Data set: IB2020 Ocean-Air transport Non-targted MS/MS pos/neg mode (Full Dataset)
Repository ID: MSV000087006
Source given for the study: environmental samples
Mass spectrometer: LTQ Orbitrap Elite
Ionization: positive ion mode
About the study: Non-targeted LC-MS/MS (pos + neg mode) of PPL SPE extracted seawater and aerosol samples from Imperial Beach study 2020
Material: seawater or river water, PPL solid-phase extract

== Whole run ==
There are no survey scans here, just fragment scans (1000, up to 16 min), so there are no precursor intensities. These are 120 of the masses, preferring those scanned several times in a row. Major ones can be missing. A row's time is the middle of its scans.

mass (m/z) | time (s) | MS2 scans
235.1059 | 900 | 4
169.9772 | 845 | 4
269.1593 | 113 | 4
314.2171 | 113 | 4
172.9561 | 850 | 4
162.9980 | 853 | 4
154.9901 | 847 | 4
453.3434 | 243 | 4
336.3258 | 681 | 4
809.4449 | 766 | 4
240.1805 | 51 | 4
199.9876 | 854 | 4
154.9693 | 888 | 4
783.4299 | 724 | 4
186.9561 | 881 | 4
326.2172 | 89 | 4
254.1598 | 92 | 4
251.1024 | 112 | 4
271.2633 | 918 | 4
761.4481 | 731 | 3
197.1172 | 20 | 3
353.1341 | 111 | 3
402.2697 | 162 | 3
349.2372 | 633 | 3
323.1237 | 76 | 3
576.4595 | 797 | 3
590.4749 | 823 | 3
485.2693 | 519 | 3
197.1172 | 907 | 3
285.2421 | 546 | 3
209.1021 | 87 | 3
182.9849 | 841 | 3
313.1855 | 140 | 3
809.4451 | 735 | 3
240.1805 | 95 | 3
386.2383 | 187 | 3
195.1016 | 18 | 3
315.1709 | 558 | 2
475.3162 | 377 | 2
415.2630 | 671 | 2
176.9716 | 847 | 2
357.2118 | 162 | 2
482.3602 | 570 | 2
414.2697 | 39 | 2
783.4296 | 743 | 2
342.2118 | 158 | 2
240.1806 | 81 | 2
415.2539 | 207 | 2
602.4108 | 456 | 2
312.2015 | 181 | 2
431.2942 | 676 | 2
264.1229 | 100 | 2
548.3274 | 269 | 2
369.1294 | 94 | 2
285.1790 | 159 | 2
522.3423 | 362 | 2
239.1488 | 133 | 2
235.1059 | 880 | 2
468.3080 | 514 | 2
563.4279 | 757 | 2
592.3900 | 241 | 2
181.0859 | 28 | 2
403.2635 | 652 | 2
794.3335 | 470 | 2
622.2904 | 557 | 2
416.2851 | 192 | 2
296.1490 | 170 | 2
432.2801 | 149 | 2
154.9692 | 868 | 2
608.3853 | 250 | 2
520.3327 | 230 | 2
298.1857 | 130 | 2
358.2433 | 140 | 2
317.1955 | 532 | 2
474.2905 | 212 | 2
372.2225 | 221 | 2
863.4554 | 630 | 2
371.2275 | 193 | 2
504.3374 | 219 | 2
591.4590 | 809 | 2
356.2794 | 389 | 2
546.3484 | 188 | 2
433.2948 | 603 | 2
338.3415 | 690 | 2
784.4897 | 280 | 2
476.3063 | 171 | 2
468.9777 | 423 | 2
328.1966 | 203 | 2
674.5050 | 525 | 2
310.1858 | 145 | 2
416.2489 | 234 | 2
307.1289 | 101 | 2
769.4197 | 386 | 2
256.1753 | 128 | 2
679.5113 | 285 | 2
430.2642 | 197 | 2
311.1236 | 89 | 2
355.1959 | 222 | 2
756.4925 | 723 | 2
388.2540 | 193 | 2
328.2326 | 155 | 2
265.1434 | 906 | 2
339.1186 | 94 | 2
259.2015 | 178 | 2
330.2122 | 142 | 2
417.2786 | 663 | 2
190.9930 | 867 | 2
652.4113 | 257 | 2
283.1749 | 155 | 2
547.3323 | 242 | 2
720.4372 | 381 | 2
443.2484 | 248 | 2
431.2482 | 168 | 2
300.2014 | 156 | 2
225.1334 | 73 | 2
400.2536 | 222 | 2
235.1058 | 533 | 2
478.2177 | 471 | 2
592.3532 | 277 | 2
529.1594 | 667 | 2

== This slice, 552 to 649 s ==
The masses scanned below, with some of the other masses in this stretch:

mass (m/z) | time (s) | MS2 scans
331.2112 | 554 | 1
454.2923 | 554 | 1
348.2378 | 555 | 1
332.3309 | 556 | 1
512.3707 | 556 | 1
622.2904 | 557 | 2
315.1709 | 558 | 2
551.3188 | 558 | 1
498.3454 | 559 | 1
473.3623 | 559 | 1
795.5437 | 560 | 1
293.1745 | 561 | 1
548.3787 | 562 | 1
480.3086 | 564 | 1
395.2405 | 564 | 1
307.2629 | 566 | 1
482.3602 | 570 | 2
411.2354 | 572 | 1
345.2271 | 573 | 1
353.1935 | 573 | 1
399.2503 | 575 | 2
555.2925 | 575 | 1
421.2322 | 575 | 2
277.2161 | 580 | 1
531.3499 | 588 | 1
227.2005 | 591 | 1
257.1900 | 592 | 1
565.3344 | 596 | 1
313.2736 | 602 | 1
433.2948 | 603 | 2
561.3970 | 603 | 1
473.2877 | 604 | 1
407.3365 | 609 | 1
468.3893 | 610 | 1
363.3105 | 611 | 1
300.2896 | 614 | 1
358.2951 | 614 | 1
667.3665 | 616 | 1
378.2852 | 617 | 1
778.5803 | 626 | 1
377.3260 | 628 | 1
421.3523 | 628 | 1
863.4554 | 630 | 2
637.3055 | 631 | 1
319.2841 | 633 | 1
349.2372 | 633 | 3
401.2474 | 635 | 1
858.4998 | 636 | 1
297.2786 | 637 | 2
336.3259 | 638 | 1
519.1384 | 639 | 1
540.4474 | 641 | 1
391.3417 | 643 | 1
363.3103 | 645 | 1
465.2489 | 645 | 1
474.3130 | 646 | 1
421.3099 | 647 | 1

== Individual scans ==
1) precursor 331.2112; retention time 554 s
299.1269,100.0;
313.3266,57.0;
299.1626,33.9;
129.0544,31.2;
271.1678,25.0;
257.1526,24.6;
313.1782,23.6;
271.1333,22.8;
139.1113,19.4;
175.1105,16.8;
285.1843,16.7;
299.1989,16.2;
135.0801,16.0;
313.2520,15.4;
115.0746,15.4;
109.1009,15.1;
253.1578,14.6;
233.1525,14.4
Fragments with one fitting formula: 139.1113 C9H15O+, 129.0544 C6H9O3+, 115.0746 C6H11O2+, 109.1009 C8H13+. Formula: undetermined. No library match.

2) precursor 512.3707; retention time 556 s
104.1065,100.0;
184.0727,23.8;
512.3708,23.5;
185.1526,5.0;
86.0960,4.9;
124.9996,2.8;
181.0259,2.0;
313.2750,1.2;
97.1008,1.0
Assigned product ions: 185.1526 C11H21O2+, 184.0727 C5H15NO4P+, 104.1065 C5H14NO+, 86.0960 C5H12N+. Composition C25H55NO7P+; not identified further. Class: Glycerophospholipids.

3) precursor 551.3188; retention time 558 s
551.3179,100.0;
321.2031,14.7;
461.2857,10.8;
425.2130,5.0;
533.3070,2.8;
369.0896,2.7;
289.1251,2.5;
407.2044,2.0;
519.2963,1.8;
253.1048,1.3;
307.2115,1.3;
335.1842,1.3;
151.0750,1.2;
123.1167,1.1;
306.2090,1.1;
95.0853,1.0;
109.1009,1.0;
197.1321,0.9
Losses from the precursor: H2O to 533.3070. Tentative composition C28H48NaO9+.

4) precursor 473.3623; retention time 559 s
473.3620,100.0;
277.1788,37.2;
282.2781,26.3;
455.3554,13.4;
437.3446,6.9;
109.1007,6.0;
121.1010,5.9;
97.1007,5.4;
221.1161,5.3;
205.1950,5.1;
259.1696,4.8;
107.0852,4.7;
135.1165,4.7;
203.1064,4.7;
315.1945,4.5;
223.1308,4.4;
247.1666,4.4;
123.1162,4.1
Composition C30H49O4+; not identified further.

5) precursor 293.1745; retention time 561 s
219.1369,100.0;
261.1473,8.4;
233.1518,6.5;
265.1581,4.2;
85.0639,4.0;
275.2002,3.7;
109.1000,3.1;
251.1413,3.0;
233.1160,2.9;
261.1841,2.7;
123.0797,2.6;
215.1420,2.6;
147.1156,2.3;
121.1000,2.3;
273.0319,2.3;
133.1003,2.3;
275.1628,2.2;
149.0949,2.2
Assigned product ions: 261.1473 C16H21O3+, 233.1518 C15H21O2+, 219.1369 C14H19O2+. Composition C17H25O4+; not identified further.

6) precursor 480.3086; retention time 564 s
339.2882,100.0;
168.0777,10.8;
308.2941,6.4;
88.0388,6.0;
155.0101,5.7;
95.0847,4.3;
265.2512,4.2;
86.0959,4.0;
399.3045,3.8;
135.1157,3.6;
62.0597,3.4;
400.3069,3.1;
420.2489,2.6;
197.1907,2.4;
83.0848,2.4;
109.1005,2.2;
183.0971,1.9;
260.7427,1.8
Lipid: LPE 18:1 (C23H46NO7P, [M+H]+).

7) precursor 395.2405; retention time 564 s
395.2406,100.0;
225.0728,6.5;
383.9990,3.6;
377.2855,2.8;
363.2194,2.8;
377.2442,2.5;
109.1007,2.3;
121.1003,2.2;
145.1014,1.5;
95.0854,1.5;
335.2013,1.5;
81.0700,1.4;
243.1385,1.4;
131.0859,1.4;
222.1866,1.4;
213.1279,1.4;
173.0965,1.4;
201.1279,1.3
Assigned ions: 225.0728 C9H14NaO5+, 145.1014 C11H13+, 121.1003 C9H13+, 109.1007 C8H13+, 95.0854 C7H11+, 81.0700 C6H9+. Tentative composition C20H36NaO6+.

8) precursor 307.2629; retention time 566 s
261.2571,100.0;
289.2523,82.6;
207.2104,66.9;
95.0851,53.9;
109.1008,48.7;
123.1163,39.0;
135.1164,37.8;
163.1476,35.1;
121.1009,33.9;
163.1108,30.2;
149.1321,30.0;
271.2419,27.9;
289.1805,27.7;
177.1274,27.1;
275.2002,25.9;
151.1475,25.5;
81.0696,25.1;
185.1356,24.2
Assigned ions: 289.2523 C20H33O+, 261.2571 C19H33+, 207.2104 C15H27+, 123.1163 C9H15+, 109.1008 C8H13+, 95.0851 C7H11+. Composition C20H35O2+; not identified further.

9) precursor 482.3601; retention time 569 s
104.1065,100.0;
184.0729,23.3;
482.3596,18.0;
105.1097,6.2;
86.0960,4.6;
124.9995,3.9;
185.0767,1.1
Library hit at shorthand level: LPC O-16:0 | C24H52NO6P | [M+H]+. Belongs to ether lysophosphatidylcholine.

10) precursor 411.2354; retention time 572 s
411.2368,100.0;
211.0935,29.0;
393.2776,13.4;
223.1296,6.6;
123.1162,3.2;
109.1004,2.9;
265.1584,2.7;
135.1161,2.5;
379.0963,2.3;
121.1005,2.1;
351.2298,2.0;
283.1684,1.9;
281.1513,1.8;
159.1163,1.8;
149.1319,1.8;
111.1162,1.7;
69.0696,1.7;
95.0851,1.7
Fragments with one fitting formula: 159.1163 C12H15+, 135.1161 C10H15+, 123.1162 C9H15+, 121.1005 C9H13+, 109.1004 C8H13+. Formula: undetermined. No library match.

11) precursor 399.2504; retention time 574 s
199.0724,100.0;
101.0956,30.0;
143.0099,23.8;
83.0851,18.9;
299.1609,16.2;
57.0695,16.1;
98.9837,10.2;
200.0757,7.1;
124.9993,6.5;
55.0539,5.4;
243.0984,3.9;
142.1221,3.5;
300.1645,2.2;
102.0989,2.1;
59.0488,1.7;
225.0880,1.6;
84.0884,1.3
C18H39O7P, seen as [M+H]+. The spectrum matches Tri(butoxyethyl)phosphate, CCCCOCCOP(=O)(OCCOCCCC)OCCOCCCC (MSI level 2). Belongs to Organic phosphoric acids and derivatives.

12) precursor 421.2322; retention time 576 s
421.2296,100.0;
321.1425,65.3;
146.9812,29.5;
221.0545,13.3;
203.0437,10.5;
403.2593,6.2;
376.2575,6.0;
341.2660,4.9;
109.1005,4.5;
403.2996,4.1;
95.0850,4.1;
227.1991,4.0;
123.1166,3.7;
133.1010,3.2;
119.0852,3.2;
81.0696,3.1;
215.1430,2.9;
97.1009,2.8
Comes out with scan 11, and the two masses fit one molecule, C18H39O7P, as [M+H]+ there and [M+Na]+ here. [M+Na]+ of C18H39O7P: Tri(butoxyethyl)phosphate, CCCCOCCOP(=O)(OCCOCCCC)OCCOCCCC, or an isomer much like it. Class: Organic phosphoric acids and derivatives.
Chance of each structure for C18H39O7P [M+Na]+:
Tri(butoxyethyl)phosphate, CCCCOCCOP(=O)(OCCOCCCC)OCCOCCCC 0.44
tris(6-hydroxyhexyl) phosphate, O=P(OCCCCCCO)(OCCCCCCO)OCCCCCCO 0.14
tris[2-(2-methylpropoxy)ethyl] phosphate, CC(C)COCCOP(=O)(OCCOCC(C)C)OCCOCC(C)C 0.08
not listed 0.34

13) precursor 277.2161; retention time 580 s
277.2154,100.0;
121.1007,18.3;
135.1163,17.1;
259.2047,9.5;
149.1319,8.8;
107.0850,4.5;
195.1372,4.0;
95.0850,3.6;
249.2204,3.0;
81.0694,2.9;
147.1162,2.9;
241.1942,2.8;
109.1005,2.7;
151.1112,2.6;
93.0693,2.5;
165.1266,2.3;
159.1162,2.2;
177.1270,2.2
Composition C18H29O2+; not identified further. Class: Fatty Acyls.

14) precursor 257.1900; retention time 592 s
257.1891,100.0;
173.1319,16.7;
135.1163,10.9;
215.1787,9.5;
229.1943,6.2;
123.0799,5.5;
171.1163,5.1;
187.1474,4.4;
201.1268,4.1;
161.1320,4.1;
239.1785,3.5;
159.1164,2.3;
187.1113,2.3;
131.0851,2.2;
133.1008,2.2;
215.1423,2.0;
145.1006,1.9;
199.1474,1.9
Composition C18H25O+; not identified further.

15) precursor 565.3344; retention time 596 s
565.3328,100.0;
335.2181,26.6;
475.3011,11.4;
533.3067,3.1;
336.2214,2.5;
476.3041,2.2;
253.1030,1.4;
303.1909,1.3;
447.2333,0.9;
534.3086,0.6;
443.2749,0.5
C29H50NaO9+; most likely C29H50O9 as [M+Na]+. No structure assigned.

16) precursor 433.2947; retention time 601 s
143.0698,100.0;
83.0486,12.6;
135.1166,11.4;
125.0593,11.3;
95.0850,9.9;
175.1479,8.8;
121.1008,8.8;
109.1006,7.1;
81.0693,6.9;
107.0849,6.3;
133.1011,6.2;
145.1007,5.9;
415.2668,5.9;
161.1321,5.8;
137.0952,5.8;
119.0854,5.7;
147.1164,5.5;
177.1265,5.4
Peaks explained: 143.0698 C7H11O3+, 83.0486 C5H7O+. Composition C26H41O5+; not identified further.

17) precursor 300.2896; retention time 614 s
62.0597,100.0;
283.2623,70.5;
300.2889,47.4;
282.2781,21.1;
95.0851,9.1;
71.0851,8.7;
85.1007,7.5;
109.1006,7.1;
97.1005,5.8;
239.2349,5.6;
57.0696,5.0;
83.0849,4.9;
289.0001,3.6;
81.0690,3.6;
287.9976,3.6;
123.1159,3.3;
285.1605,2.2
Neutral formula C18H37NO2 ([M+H]+); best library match Palmitoylethanolamide, SMILES CCCCCCCCCCCCCCCC(=O)NCCO. In shorthand, NAE 16:0. Branching and double-bond position are not determined by this spectrum. Belongs to Organic acids and derivatives / Carboximidic acids and derivatives.

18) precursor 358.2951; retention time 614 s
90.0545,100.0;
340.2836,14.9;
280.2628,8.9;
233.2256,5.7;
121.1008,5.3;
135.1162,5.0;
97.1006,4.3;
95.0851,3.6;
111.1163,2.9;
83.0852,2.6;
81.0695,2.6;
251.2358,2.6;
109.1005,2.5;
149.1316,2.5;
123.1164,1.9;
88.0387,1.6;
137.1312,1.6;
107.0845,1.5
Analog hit: 2-(3-hydroxyheptadecanamido)acetic acid | CCCCCCCCCCCCCCC(O)CC(=O)NCC(=O)O | [M+H]+ | delta +14.0157 | +CH2. So [M+H]+ of C20H39NO4. Most simply one more CH2 (methylated form or homolog), position undetermined. The scaffold is a hypothesis.

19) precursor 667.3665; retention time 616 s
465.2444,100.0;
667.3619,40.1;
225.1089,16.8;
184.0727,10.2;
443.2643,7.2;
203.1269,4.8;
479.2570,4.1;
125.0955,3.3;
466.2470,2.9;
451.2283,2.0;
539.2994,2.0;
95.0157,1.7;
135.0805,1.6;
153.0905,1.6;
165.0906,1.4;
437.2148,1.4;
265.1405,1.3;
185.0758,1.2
Assigned ions: 465.2444 C23H38NaO8+, 225.1089 C10H18NaO4+, 203.1269 C10H19O4+. C33H56NaO12+; most likely C33H56O12 as [M+Na]+. No structure assigned. Class: Glycerolipids.
Chance of each structure for C33H56O12 [M+Na]+:
COC(=O)CCCCCCCC(=O)OCC(COC(=O)CCCCCCCC(=O)OC)OC(=O)CCCCCCCC(=O)OC (in silico) 0.18
not listed 0.82

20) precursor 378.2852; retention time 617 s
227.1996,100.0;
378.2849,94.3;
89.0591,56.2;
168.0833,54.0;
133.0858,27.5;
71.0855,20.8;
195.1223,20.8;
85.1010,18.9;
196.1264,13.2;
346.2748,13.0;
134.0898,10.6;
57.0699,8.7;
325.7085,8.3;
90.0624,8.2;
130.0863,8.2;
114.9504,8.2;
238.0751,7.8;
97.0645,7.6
Peaks explained: 227.1996 C14H27O2+, 133.0858 C6H13O3+, 89.0591 C4H9O2+, 71.0855 C5H11+. Tentative composition C19H40NO6+.

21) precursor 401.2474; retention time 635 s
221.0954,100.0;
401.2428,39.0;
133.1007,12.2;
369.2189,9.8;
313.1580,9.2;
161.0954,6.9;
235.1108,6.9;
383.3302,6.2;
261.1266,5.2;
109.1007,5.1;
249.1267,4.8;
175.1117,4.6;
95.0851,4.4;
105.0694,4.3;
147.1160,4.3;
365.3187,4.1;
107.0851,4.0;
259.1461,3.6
Fragments with one fitting formula: 133.1007 C10H13+, 109.1007 C8H13+. Candidate ion formulas, none certain: C28H33O2+, score 0.70. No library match.

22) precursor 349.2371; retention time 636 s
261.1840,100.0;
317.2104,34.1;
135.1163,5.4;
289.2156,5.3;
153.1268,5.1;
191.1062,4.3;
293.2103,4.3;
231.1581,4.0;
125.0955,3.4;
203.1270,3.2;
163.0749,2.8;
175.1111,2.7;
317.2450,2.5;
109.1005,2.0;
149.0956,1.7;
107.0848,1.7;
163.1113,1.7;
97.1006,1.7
C21H33O4+; most likely C21H32O4 as [M+H]+. No structure assigned.

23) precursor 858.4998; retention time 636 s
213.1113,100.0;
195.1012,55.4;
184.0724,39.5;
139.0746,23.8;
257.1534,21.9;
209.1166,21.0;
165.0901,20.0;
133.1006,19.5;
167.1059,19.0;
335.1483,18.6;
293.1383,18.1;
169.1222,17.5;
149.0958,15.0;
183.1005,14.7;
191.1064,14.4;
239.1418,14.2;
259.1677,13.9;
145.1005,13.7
Fragment formulas: 213.1113 C11H17O4+, 195.1012 C11H15O3+. The ion is best explained as C47H72NO13+.

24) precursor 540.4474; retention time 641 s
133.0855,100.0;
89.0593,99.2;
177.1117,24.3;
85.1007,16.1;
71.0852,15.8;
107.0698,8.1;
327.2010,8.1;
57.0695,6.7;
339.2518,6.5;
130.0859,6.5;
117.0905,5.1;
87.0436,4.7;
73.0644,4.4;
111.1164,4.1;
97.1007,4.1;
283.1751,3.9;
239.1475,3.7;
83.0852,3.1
Assigned product ions: 327.2010 C14H31O8+, 117.0905 C6H13O2+, 107.0698 C4H11O3+, 85.1007 C6H13+, 71.0852 C5H11+, 57.0695 C4H9+. C28H62NO8+; most likely C28H58O8 as [M+NH4]+. No structure assigned. Class: Organooxygen compounds.
Chance of each structure for C28H58O8 [M+NH4]+:
CCCCCCCCCCCCCCOCCOCCOCCOCCOCCOCCOCCO 0.52
not listed 0.48

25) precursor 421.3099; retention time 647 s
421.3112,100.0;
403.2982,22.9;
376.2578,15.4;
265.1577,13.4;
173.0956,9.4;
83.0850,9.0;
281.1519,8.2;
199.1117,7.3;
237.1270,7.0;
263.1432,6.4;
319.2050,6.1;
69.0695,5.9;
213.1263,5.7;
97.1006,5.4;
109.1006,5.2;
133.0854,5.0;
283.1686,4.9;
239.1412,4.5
Losses from the precursor: H2O to 403.2982. Fragments with one fitting formula: 133.0854 C6H13O3+, 109.1006 C8H13+, 97.1006 C7H13+, 83.0850 C6H11+, 69.0695 C5H9+. Possible markers: 133.0854 (polyethylene glycol unit). Formula: undetermined. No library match.

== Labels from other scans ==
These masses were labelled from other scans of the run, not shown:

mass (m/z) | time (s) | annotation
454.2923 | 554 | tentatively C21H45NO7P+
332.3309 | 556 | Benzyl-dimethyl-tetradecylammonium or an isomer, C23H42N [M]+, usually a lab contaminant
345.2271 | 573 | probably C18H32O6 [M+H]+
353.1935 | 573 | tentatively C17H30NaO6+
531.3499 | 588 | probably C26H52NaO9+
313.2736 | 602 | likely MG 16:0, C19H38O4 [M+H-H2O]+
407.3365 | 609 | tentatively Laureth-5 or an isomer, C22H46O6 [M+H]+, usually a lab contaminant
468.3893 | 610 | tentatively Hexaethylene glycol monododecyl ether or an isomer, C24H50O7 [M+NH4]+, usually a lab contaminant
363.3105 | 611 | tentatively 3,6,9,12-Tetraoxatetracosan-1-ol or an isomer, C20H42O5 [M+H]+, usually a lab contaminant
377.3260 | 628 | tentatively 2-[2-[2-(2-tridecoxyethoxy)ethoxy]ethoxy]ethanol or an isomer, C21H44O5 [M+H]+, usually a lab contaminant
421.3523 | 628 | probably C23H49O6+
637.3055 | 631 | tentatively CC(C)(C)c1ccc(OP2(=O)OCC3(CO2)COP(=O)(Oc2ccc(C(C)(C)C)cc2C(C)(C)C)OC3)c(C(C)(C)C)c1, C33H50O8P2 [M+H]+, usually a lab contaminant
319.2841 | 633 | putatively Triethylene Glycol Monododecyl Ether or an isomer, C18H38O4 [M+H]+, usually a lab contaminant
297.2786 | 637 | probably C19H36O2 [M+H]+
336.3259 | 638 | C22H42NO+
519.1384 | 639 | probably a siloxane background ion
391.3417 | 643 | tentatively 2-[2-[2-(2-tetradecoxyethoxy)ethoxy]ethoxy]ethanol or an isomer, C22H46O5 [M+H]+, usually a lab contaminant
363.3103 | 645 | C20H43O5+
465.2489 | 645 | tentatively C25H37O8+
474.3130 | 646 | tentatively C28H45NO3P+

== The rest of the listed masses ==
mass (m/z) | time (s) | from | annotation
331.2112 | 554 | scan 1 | unlabelled
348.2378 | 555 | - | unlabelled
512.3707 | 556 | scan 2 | C25H55NO7P+
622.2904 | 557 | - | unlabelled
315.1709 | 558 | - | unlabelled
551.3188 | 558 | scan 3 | tentatively C28H48NaO9+
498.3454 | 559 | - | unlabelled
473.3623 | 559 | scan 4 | C30H49O4+
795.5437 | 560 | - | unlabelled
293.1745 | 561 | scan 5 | C17H25O4+
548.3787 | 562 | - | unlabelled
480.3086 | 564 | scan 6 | LPE 18:1, C23H46NO7P [M+H]+
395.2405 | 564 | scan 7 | tentatively C20H36NaO6+
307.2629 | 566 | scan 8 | C20H35O2+
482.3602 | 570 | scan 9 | putatively LPC O-16:0, C24H52NO6P [M+H]+
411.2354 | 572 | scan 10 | unlabelled
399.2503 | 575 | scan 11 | putatively Tri(butoxyethyl)phosphate, C18H39O7P [M+H]+, usually a lab contaminant
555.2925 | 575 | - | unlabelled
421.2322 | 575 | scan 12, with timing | probably [M+Na]+ of the molecule that gives 399.2503 (putatively Tri(butoxyethyl)phosphate), usually a lab contaminant
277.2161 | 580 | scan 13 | C18H29O2+
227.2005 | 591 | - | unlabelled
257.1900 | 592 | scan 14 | C18H25O+
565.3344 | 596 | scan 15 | probably C29H50O9 [M+Na]+
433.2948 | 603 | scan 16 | C26H41O5+
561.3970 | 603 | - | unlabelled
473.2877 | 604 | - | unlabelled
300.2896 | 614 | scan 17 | putatively Palmitoylethanolamide or an isomer, C18H37NO2 [M+H]+
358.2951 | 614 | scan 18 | probably C20H39NO4 [M+H]+
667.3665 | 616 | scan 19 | probably C33H56O12 [M+Na]+
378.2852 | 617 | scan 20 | tentatively C19H40NO6+
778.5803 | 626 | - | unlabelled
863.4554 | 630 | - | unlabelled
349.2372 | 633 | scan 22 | probably C21H32O4 [M+H]+
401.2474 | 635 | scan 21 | unlabelled
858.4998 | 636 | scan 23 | C47H72NO13+
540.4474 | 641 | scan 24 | probably C28H58O8 [M+NH4]+
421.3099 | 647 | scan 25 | unlabelled

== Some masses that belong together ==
- At 575 s, 2 masses probably come from one molecule, putatively Tri(butoxyethyl)phosphate (C18H39O7P), usually a lab contaminant: 399.2503 [M+H]+ and 421.2322 [M+Na]+.